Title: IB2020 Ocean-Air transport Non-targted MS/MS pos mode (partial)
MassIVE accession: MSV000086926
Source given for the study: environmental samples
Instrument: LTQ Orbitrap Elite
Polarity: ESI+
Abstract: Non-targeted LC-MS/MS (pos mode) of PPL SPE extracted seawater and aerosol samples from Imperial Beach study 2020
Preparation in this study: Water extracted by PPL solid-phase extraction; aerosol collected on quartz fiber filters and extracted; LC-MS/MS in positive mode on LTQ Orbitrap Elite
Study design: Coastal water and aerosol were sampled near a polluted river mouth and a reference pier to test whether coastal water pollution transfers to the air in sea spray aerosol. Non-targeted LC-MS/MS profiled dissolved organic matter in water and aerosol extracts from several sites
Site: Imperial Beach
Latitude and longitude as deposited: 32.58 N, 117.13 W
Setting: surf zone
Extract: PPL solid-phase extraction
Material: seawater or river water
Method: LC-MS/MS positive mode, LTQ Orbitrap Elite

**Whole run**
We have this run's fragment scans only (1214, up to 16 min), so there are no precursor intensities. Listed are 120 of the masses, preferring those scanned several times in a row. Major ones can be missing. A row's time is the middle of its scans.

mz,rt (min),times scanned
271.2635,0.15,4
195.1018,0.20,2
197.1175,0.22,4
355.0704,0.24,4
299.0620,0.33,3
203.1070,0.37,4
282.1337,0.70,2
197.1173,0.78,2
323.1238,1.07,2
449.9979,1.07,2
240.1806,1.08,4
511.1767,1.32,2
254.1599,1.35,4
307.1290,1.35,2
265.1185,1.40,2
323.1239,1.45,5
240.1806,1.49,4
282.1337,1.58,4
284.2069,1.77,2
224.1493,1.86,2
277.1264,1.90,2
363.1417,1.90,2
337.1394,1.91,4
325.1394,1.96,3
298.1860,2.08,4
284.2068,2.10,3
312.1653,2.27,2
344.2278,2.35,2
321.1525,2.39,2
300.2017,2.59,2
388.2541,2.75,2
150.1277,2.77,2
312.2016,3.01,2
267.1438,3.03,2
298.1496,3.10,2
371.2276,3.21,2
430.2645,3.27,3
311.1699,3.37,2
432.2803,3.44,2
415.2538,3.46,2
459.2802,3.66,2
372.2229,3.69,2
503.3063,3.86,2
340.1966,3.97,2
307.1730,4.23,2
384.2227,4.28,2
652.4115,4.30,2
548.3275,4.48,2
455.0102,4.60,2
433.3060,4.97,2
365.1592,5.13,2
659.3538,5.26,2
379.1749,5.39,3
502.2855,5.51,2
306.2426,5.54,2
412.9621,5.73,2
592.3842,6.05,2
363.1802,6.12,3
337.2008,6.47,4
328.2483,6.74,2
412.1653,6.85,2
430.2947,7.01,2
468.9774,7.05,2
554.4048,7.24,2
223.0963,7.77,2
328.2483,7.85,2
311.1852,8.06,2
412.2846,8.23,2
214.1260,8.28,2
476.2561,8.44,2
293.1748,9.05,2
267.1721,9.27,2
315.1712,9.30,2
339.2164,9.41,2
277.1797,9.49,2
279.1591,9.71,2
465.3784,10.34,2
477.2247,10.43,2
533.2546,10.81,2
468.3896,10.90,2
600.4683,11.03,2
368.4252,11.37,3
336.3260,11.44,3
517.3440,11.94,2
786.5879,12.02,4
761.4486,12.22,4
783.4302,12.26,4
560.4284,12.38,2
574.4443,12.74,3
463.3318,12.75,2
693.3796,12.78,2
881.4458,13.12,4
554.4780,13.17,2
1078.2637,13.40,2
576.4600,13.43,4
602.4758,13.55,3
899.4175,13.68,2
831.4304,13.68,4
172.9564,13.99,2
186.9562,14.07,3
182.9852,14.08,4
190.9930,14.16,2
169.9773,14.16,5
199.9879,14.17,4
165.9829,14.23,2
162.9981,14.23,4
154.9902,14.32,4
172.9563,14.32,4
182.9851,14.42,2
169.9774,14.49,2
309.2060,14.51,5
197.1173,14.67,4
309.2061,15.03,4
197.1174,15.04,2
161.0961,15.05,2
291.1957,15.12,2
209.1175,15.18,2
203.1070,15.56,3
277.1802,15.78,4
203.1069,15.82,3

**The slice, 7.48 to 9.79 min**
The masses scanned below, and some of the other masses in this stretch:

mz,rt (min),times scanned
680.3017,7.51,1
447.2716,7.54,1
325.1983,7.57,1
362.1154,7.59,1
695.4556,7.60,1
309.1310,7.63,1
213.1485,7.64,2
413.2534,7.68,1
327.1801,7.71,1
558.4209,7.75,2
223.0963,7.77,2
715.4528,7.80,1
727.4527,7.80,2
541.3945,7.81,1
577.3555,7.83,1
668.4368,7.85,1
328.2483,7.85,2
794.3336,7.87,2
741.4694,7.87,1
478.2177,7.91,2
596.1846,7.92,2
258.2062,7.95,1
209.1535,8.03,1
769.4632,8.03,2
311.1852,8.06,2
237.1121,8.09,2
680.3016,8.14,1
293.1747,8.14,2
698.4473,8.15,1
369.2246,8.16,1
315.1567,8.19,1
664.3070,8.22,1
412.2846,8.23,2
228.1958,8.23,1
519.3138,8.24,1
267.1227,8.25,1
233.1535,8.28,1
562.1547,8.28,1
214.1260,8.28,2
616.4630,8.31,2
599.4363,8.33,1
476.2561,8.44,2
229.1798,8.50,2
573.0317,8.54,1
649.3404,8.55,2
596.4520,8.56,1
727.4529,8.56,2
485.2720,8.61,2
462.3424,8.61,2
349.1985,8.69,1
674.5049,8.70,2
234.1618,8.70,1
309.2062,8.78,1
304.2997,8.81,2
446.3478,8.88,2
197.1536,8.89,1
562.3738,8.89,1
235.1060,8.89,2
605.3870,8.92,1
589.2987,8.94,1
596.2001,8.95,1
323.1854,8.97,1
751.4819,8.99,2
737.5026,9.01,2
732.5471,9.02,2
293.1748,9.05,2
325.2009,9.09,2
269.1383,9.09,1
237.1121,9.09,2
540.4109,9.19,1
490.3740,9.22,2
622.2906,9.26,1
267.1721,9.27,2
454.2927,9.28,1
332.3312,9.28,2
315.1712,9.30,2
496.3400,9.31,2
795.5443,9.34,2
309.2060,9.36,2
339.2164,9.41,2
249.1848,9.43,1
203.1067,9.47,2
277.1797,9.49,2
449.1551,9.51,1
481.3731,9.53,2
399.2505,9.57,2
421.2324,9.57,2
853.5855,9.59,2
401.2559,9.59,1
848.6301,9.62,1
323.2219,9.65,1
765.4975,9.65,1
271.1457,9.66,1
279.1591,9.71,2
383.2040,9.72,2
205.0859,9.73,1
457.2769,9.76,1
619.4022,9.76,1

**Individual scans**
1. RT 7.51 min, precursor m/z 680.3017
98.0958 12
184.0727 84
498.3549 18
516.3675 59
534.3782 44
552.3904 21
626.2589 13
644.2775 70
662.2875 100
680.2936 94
Mass differences fit 2 H2O to 644.2775. By mass alone: 98.0958 C6H12N+. Formula: undetermined. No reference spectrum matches.

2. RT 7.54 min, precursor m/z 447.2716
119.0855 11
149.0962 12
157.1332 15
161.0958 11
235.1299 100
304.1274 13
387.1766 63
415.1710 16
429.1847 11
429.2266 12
Ion formula probably C24H40NaO6+. Confidence 0.65.
Peak formulas, by exact mass: 119.0855: C9H11+ | 149.0962: C10H13O+ | 161.0958: C11H13O+ | 235.1299: C12H20NaO3+ | 304.1274: C15H21NaO5+•

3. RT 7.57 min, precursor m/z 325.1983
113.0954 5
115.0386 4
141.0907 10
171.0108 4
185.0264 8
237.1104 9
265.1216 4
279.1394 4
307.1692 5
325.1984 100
By mass alone: 141.0907 C8H13O2+, 115.0386 C5H7O3+, 113.0954 C7H13O+. Formula: undetermined. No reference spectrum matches.

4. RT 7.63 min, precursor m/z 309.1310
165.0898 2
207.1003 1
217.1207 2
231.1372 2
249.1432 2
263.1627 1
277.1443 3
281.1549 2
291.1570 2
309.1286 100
Ion formula C14H22NaO6+; adduct and structure open. This ion alone may not settle the call.

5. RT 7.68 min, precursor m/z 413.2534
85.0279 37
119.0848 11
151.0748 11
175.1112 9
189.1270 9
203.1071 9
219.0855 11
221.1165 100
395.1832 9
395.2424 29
Ion formula probably C22H37O7+. This scan alone may not settle the call. Confidence 0.85.
Peak formulas, by exact mass: 85.0279: C4H5O2+ | 119.0848: C9H11+ | 151.0748: C9H11O2+ | 175.1112: C12H15O+ | 189.1270: C13H17O+ | 219.0855: C9H15O6+ (loss of C13H22O) | 221.1165: C13H17O3+ (loss of C9H20O4) | 395.2424: C22H35O6+ (loss of H2O)
Ranked candidates for C22H36O7 [M+H]+: CCC1(C)CC(=O)C2(O)C(C)(O1)C(OC(C)=O)C(O)C1C(C)(C)CCC(O)C12C 0.10 | something else 0.90

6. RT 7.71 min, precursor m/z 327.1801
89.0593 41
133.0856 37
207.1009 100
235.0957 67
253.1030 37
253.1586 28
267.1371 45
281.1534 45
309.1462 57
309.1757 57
Ion formula probably C17H27O6+. This scan alone may not settle the call.

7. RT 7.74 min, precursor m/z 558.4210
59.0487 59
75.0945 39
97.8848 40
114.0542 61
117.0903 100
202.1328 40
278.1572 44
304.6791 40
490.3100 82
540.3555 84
Ion formula C27H60NO10+; adduct and structure open. This scan alone may not settle the call.

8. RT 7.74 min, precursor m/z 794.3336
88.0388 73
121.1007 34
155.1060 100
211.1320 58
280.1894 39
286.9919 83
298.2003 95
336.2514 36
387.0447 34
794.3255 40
By mass alone: 155.1060 C9H15O2+, 121.1007 C9H13+, 88.0388 C3H6NO2+. Formula: undetermined. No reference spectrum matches.

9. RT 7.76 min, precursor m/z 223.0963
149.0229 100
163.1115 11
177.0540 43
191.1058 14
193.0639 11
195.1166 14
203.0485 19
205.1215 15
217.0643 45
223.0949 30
[M+H]+ of C12H14O4; best candidate, uncertain: Diethyl phthalate, CCOC(=O)c1ccccc1C(=O)OCC. Confidence 0.64.
Peak formulas, by exact mass: 149.0229: C8H5O3+ (loss of C4H10O) | 177.0540: C10H9O3+ (loss of C2H6O) | 223.0949: C12H15O4+ (precursor)
Ranked candidates for C12H14O4 [M+H]+: Diethyl phthalate, CCOC(=O)c1ccccc1C(=O)OCC 0.64 | something else 0.36

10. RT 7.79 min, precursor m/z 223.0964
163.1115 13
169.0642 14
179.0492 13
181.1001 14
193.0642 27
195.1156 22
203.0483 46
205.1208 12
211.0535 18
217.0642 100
Ion formula C12H15O4+; adduct and structure open. This scan alone may not settle the call.

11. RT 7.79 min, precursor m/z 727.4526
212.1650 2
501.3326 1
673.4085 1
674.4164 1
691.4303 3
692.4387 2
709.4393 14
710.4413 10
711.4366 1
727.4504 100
Ion C41H63N2O9+, likely [M+H]+ of C41H62N2O9; structure open. Confidence 0.76.
Peak formulas, by exact mass: 691.4303: C41H59N2O7+ (loss of 2 H2O) | 692.4387: C41H60N2O7+• | 709.4393: C41H61N2O8+ (loss of H2O) | 727.4504: C41H63N2O9+ (precursor)

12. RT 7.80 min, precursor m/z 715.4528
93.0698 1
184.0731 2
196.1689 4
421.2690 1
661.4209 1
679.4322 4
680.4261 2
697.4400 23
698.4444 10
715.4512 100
Ion formula probably C40H63N2O9+. Confidence 0.68.
Peak formulas, by exact mass: 196.1689: C12H22NO+ | 421.2690: C23H37N2O5+ | 697.4400: C40H61N2O8+ (loss of H2O) | 715.4512: C40H63N2O9+ (precursor)

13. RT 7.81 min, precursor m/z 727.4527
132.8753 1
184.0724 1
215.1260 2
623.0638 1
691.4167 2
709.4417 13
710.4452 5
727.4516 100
Ion C41H63N2O9+, likely [M+H]+ of C41H62N2O9; structure open. This scan alone may not settle the call. Confidence 0.71.
Peak formulas, by exact mass: 709.4417: C41H61N2O8+ (loss of H2O) | 727.4516: C41H63N2O9+ (precursor)

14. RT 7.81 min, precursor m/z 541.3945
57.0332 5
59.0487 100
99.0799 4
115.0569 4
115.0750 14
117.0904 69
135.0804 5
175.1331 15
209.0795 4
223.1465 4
[M+H]+, C27H56O10, CC(O)COC(C)COC(C)COC(C)COC(C)COC(C)COC(C)COC(C)COC(C)CO, PPG (9) [level 2] A positional isomer or stereoisomer could give the same spectrum. Belongs to Organic oxygen compounds / Organooxygen compounds.
Peak formulas, by exact mass: 57.0332: C3H5O+ | 59.0487: C3H7O+ | 99.0799: C6H11O+ | 115.0750: C6H11O2+ | 117.0904: C6H13O2+ | 175.1331: C9H19O3+

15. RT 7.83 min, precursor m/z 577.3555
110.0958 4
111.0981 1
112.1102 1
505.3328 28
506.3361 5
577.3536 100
Ion C27H54NaO11+, likely [M+Na]+ of C27H54O11; structure open. Confidence 0.76.
Peak formulas, by exact mass: 505.3328: C24H50NaO9+ (loss of C3H4O2) | 577.3536: C27H54NaO11+ (precursor)
Ranked candidates for C27H54O11 [M+Na]+: CCCCCCCCOCCOCCOCCOCCOCCOCCOCCOCCOCCC(=O)O 0.49 | something else 0.51

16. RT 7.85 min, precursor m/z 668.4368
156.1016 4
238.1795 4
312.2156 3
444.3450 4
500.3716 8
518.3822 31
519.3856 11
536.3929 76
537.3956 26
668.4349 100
Ion formula probably C36H62NO10+. The call may need more than this one scan. Confidence 0.63.
Peak formulas, by exact mass: 156.1016: C8H14NO2+ | 238.1795: C14H24NO2+ | 312.2156: C17H30NO4+ | 444.3450: C28H46NO3+ | 500.3716: C31H50NO4+ (loss of C5H12O6) | 518.3822: C31H52NO5+ (loss of C5H10O5) | 536.3929: C31H54NO6+ (loss of C5H8O4) | 668.4349: C36H62NO10+ (precursor)

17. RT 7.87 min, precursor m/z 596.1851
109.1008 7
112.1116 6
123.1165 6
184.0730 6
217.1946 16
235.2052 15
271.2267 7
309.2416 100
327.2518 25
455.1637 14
Mass differences fit C2H8NO4P to 455.1637. By mass alone: 123.1165 C9H15+, 112.1116 C7H14N+, 109.1008 C8H13+. Formula: undetermined. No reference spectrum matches.

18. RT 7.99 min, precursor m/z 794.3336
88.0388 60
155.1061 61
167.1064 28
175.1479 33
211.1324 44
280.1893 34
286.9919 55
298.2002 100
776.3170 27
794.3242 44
By mass alone: 167.1064 C10H15O2+, 155.1061 C9H15O2+, 88.0388 C3H6NO2+. Formula: undetermined. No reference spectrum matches.

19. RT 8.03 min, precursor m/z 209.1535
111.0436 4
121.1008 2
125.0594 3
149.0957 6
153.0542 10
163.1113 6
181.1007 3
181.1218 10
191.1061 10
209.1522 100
Ion formula C13H21O2+; adduct and structure open. Confidence 0.99.
Peak formulas, by exact mass: 111.0436: C6H7O2+ (loss of C7H14) | 121.1008: C9H13+ (loss of C4H8O2) | 125.0594: C7H9O2+ (loss of C6H12) | 149.0957: C10H13O+ (loss of C3H8O) | 163.1113: C11H15O+ (loss of C2H6O) | 181.1218: C11H17O2+ (loss of C2H4) | 209.1522: C13H21O2+ (precursor)

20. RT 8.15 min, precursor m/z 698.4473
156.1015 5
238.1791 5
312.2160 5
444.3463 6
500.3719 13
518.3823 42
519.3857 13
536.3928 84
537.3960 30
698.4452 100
Mass differences fit C6H10O5 to 536.3928, C6H12O6 to 518.3823. By mass alone: 156.1015 C8H14NO2+. Formula: undetermined. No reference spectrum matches.

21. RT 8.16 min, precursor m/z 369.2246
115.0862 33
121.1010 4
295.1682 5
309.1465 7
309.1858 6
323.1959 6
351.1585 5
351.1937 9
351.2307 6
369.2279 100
By mass alone: 121.1010 C9H13+, 115.0862 C5H11N2O+. Formula: undetermined. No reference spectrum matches.

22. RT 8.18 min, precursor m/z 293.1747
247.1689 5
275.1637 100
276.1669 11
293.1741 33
Ion C17H25O4+, likely [M+H]+ of C17H24O4; structure open. Confidence 0.86.
Peak formulas, by exact mass: 247.1689: C16H23O2+ (loss of CH2O2) | 275.1637: C17H23O3+ (loss of H2O) | 293.1741: C17H25O4+ (precursor)

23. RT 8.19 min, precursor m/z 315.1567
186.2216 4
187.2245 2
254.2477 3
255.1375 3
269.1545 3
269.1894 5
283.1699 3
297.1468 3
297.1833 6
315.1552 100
Appears at about the same time as scan 22, and together they fit one molecule, C17H24O4, as [M+H]+ there and [M+Na]+ here. So this ion is probably C17H24NaO4+.

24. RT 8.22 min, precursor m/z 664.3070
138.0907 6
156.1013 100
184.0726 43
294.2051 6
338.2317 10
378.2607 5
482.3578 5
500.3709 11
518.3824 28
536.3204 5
By mass alone: 156.1013 C8H14NO2+, 138.0907 C8H12NO+. Formula: undetermined. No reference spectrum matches.

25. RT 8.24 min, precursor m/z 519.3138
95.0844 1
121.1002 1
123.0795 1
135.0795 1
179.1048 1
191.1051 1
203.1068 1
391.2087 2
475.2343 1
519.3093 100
Ion formula C24H48NaO10+; adduct and structure open. This ion alone may not settle the call. Confidence 0.94.
Peak formulas, by exact mass: 95.0844: C7H11+ | 121.1002: C9H13+ | 123.0795: C8H11O+ | 135.0795: C9H11O+ | 191.1051: C12H15O2+ | 203.1068: C13H15O2+ | 519.3093: C24H48NaO10+ (precursor)

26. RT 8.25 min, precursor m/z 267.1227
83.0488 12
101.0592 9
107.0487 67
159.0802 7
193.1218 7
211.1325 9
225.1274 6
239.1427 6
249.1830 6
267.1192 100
Mass differences fit C2H2O3 to 193.1218. Formula candidates: C14H19O5+, score 0.67. The first would be C14H18O5 as [M+H]+. Under C14H19O5+: peaks explained: 211.1325 C12H19O3+, 193.1218 C12H17O2+, 159.0802 C11H11O+, 107.0487 C7H7O+, 101.0592 C5H9O2+, 83.0488 C5H7O+. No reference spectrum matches.

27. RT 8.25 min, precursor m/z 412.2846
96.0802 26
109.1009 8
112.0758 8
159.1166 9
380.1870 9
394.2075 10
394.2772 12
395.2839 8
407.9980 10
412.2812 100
Ion formula C26H38NO3+; adduct and structure open. This scan alone may not settle the call.

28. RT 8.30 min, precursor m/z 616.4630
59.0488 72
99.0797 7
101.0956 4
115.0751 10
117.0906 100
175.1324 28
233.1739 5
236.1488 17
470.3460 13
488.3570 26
[M+NH4]+ of C30H62O11, probably PPG (10), CC(O)COC(C)COC(C)COC(C)COC(C)COC(C)COC(C)COC(C)COC(C)COC(C)CO. Confidence 0.87. Class: Organooxygen compounds.
Peak formulas, by exact mass: 59.0488: C3H7O+ | 99.0797: C6H11O+ | 101.0956: C6H13O+ | 115.0751: C6H11O2+ | 117.0906: C6H13O2+ | 175.1324: C9H19O3+ | 233.1739: C12H25O4+ | 236.1488: C10H22NO5+
Ranked candidates for C30H62O11 [M+NH4]+: PPG (10), CC(O)COC(C)COC(C)COC(C)COC(C)COC(C)COC(C)COC(C)COC(C)COC(C)CO 0.87 | CC(O)COC(C)COC(C)COC(C)COC(C)COCC(C)OCC(C)OCC(C)OCC(C)OCC(C)O 0.04 | something else 0.09

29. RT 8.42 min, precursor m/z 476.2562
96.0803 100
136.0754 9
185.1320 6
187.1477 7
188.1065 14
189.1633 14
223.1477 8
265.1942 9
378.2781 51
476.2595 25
Mass differences fit H3PO4 to 378.2781. By mass alone: 136.0754 C8H10NO+, 96.0803 C6H10N+. Formula candidates: C26H39NO5P+, score 0.27. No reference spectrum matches.

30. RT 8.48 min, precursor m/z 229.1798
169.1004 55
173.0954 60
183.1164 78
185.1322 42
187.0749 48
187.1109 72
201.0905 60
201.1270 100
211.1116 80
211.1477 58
Ion formula probably C13H25O3+. The call may need more than this one scan.

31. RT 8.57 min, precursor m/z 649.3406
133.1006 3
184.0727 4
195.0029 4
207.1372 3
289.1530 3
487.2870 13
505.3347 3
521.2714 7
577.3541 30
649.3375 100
Ion formula probably C29H54NaO14+.
Peak formulas, by exact mass: 133.1006: C10H13+ | 207.1372: C13H19O2+ | 487.2870: C23H44NaO9+ (loss of C6H10O5) | 505.3347: C26H49O9+ (loss of C3H5NaO5) | 577.3541: C27H54NaO11+ (loss of C2O3) | 649.3375: C29H54NaO14+ (precursor)

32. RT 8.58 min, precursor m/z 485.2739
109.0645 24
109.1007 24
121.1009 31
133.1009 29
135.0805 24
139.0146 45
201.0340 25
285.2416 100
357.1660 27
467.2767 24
By mass alone: 133.1009 C10H13+, 121.1009 C9H13+, 109.1007 C8H13+, 109.0645 C7H9O+. Formula: undetermined. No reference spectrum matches.

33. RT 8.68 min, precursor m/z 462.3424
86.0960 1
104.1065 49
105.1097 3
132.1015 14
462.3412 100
Tentatively LDGCC 14:0, CCCCCCCCCCCCCC(=O)OCC(O)COC(OCC[N+](C)(C)C)C(=O)[O-] or a related isomer (C24H47NO7, [M+H]+). Confidence 0.63.
Peak formulas, by exact mass: 104.1065: C5H14NO+ | 132.1015: C6H14NO2+ | 462.3412: C24H48NO7+ (precursor)

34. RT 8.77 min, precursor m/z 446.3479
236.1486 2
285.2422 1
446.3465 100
Ion formula probably C24H48NO6+. Confidence 0.57.
Peak formulas, by exact mass: 236.1486: C10H22NO5+ | 285.2422: C17H33O3+ (loss of C7H15NO3) | 446.3465: C24H48NO6+ (precursor)

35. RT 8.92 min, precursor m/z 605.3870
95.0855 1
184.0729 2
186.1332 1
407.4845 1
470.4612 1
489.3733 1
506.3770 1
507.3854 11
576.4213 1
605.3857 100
Ion formula C29H58NaO11+; adduct and structure open. This ion alone may not settle the call.

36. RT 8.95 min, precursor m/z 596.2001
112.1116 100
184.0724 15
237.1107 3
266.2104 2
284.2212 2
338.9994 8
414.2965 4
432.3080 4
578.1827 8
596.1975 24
By mass alone: 112.1116 C7H14N+. Formula candidates: C31H31N3NaO8+, score 0.22. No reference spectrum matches.

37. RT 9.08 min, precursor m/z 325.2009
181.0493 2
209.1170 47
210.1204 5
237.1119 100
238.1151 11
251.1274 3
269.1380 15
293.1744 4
Ion C18H29O5+, likely [M+H]+ of C18H28O5; structure open. Confidence 0.82.
Peak formulas, by exact mass: 209.1170: C12H17O3+ (loss of C6H12O2) | 237.1119: C13H17O4+ (loss of C5H12O) | 269.1380: C14H21O5+ (loss of C4H8)

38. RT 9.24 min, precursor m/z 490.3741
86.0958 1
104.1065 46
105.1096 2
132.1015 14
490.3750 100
Likely LDGCC 16:0, CCCCCCCCCCCCCCCC(=O)OCC(O)COC(OCC[N+](C)(C)C)C(=O)[O-] or a close isomer (C26H51NO7, [M+H]+). Confidence 0.84.
Peak formulas, by exact mass: 104.1065: C5H14NO+ | 132.1015: C6H14NO2+ | 490.3750: C26H52NO7+ (precursor)

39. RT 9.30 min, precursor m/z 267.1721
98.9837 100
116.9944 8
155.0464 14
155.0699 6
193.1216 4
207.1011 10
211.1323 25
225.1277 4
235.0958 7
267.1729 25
[M+H]+ of C12H27O4P, probably Tributyl phosphate, CCCCOP(=O)(OCCCC)OCCCC. Confidence 0.72. Class: Organic phosphoric acids and derivatives.
Peak formulas, by exact mass: 98.9837: H4O4P+ (loss of C12H24) | 155.0464: C4H12O4P+ (loss of C8H16) | 267.1729: C12H28O4P+ (precursor)
Ranked candidates for C12H27O4P [M+H]+: Tributyl phosphate, CCCCOP(=O)(OCCCC)OCCCC 0.72 | Triisobutyl phosphate, CC(C)COP(=O)(OCC(C)C)OCC(C)C 0.06 | tritert-butyl phosphate, CC(C)(C)OP(=O)(OC(C)(C)C)OC(C)(C)C 0.03 | something else 0.19

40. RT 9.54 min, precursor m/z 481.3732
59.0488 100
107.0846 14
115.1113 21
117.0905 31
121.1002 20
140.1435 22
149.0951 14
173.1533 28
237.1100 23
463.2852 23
Ion C25H53O8+, likely [M+H]+ of C25H52O8; structure open. Confidence 0.76. Class: Organooxygen compounds. This scan alone may not settle the call.
Peak formulas, by exact mass: 59.0488: C3H7O+ | 107.0846: C8H11+ | 115.1113: C7H15O+ | 117.0905: C6H13O2+ | 121.1002: C9H13+ | 149.0951: C10H13O+ | 173.1533: C10H21O2+

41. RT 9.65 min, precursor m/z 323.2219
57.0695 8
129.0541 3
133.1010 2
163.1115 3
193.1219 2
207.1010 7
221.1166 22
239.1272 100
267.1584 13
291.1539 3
Ion C19H31O4+, likely [M+H]+ of C19H30O4; structure open. Confidence 0.84.
Peak formulas, by exact mass: 57.0695: C4H9+ | 207.1010: C12H15O3+ (loss of C7H16O) | 221.1166: C13H17O3+ (loss of C6H14O) | 239.1272: C13H19O4+ (loss of C6H12) | 267.1584: C15H23O4+ (loss of C4H8)

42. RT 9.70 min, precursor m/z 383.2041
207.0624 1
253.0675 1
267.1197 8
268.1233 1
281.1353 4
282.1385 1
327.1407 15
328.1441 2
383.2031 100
[M+Na]+ of C18H32O7, probably Tributyl citrate, CCCCOC(=O)CC(O)(CC(=O)OCCCC)C(=O)OCCCC. Confidence 0.86. Class: Carboxylic acids and derivatives.
Peak formulas, by exact mass: 207.0624: C9H12NaO4+ (loss of C9H20O3) | 253.0675: C10H14NaO6+ (loss of C8H18O) | 267.1197: C12H20NaO5+ (loss of C6H12O2) | 281.1353: C13H22NaO5+ (loss of C5H10O2) | 327.1407: C14H24NaO7+ (loss of C4H8) | 383.2031: C18H32NaO7+ (precursor)
Ranked candidates for C18H32O7 [M+Na]+: Tributyl citrate, CCCCOC(=O)CC(O)(CC(=O)OCCCC)C(=O)OCCCC 0.86 | tris(2-methylpropyl) 2-hydroxypropane-1,2,3-tricarboxylate, CC(C)COC(=O)CC(O)(CC(=O)OCC(C)C)C(=O)OCC(C)C 0.06 | something else 0.08

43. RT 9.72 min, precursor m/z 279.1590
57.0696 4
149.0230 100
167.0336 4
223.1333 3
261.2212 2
Tentatively Dibutyl phthalate, CCCCOC(=O)c1ccccc1C(=O)OCCCC or a related isomer (C16H22O4, [M+H]+). Confidence 0.50. Class: Benzene and substituted derivatives.
Peak formulas, by exact mass: 149.0230: C8H5O3+ (loss of C8H18O) | 167.0336: C8H7O4+ (loss of C8H16)

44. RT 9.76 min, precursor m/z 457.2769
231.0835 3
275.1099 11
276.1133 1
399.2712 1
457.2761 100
Likely CCCCCCCCCCCC(=O)OCCOCCOCCOCCOCC(=O)O or a close isomer (C22H42O8, [M+Na]+). Confidence 0.70. Class: Carboxylic acids and derivatives.
Peak formulas, by exact mass: 231.0835: C8H16NaO6+ | 275.1099: C10H20NaO7+ (loss of C12H22O) | 399.2712: C20H40NaO6+ (loss of C2H2O2) | 457.2761: C22H42NaO8+ (precursor)

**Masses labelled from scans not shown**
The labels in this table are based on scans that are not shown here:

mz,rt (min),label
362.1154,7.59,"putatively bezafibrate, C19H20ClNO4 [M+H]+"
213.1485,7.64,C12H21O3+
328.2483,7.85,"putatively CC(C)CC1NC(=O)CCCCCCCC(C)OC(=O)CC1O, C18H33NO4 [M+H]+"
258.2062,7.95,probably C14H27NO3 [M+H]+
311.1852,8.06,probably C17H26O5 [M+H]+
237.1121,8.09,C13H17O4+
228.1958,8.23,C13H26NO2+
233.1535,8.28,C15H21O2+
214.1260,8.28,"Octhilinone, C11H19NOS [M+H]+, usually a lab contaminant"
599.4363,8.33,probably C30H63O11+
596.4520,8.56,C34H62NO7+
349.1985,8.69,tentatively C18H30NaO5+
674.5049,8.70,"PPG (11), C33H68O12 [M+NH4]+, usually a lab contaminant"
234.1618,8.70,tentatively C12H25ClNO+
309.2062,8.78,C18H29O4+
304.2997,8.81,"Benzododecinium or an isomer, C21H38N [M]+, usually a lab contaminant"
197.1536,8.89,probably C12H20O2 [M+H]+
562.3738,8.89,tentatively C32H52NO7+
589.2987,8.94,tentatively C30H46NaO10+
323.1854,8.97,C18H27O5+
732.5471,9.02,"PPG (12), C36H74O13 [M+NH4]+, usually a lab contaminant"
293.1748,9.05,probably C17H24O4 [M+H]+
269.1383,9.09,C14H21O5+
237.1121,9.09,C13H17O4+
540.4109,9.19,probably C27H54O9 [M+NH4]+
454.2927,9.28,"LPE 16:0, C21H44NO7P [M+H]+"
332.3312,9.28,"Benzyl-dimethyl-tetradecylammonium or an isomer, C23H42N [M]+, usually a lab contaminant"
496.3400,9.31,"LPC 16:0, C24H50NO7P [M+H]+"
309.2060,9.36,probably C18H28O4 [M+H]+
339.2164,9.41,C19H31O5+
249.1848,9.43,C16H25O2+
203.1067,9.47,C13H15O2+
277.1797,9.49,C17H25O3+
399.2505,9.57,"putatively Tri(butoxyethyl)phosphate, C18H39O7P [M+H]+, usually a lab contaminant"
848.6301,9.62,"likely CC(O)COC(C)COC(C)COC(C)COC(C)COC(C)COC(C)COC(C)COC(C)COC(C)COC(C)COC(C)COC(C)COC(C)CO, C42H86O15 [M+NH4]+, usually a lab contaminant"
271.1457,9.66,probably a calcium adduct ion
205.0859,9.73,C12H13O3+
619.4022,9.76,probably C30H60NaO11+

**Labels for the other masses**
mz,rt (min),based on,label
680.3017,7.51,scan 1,unknown
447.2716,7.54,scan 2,tentatively C24H40NaO6+
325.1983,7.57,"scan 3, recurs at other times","unknown (perhaps background, or a peak's tail)"
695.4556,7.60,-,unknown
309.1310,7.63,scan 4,probably C14H22NaO6+
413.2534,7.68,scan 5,tentatively C22H37O7+
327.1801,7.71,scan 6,tentatively C17H27O6+
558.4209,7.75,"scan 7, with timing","probably [M+NH4]+ of the molecule that gives 541.3945 (putatively PPG (9)), usually a lab contaminant"
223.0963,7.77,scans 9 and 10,"tentatively Diethyl phthalate, C12H14O4 [M+H]+, usually a lab contaminant"
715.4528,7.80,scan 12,tentatively C40H63N2O9+
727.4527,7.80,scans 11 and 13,probably C41H62N2O9 [M+H]+
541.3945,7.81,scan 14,"putatively PPG (9), C27H56O10 [M+H]+, usually a lab contaminant"
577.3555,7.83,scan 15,probably C27H54O11 [M+Na]+
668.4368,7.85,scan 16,tentatively C36H62NO10+
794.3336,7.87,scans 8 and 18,unknown
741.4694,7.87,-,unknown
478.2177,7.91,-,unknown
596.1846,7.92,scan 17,unknown
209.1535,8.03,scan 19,C13H21O2+
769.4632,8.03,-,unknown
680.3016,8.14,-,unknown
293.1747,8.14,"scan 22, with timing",probably [M+H-H2O]+ of the molecule that gives 311.1852 (C17H26O5)
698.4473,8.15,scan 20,unknown
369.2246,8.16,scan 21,unknown
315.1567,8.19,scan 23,probably C17H24NaO4+
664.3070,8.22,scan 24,unknown
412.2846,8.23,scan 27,probably C26H38NO3+
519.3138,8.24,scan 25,probably C24H48NaO10+
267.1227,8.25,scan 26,unknown
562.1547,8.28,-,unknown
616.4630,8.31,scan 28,"likely PPG (10), C30H62O11 [M+NH4]+, usually a lab contaminant"
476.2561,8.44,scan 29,unknown
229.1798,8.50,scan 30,tentatively C13H25O3+
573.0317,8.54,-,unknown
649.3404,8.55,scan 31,tentatively C29H54NaO14+
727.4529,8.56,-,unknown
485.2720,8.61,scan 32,unknown
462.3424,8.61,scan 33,"tentatively LDGCC 14:0 or an isomer, C24H47NO7 [M+H]+"
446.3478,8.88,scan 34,tentatively C24H48NO6+
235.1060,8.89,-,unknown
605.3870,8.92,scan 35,probably C29H58NaO11+
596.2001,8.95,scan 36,unknown
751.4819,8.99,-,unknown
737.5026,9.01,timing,"probably [M+Na]+ of the molecule that gives 732.5471 (PPG (12)), usually a lab contaminant"
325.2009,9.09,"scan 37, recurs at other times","probably C18H28O5 [M+H]+ (perhaps background, or a peak's tail)"
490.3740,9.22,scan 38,"likely LDGCC 16:0 or an isomer, C26H51NO7 [M+H]+"
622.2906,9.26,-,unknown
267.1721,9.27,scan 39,"likely Tributyl phosphate, C12H27O4P [M+H]+, usually a lab contaminant"
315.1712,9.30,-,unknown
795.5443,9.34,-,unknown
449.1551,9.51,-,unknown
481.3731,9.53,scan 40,probably C25H52O8 [M+H]+
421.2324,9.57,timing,"probably [M+Na]+ of the molecule that gives 399.2505 (putatively Tri(butoxyethyl)phosphate), usually a lab contaminant"
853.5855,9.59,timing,"probably [M+Na]+ of the molecule that gives 848.6301 (C42H86O15), usually a lab contaminant"
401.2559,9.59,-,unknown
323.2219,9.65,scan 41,probably C19H30O4 [M+H]+
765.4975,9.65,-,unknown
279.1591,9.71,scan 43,"tentatively Dibutyl phthalate or an isomer, C16H22O4 [M+H]+, usually a lab contaminant"
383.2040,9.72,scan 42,"likely Tributyl citrate, C18H32O7 [M+Na]+, usually a lab contaminant"
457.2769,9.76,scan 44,"likely CCCCCCCCCCCC(=O)OCCOCCOCCOCCOCC(=O)O or an isomer, C22H42O8 [M+Na]+, usually a lab contaminant"

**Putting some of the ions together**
- At 7.81 min, 2 masses probably come from one molecule, putatively PPG (9) (C27H56O10), usually a lab contaminant: 541.3945 [M+H]+ and 558.4209 [M+NH4]+.
- At 8.06 min, 2 masses probably come from one molecule, C17H26O5: 311.1852 [M+H]+ and 293.1747 [M+H-H2O]+.
- At 9.02 min, 2 masses probably come from one molecule, PPG (12) (C36H74O13), usually a lab contaminant: 732.5471 [M+NH4]+ and 737.5026 [M+Na]+.
- At 9.57 min, 2 masses probably come from one molecule, putatively Tri(butoxyethyl)phosphate (C18H39O7P), usually a lab contaminant: 399.2505 [M+H]+ and 421.2324 [M+Na]+.
- At 9.62 min, 2 masses probably come from one molecule, likely CC(O)COC(C)COC(C)COC(C)COC(C)COC(C)COC(C)COC(C)COC(C)COC(C)COC(C)COC(C)COC(C)COC(C)CO (C42H86O15), usually a lab contaminant: 848.6301 [M+NH4]+ and 853.5855 [M+Na]+.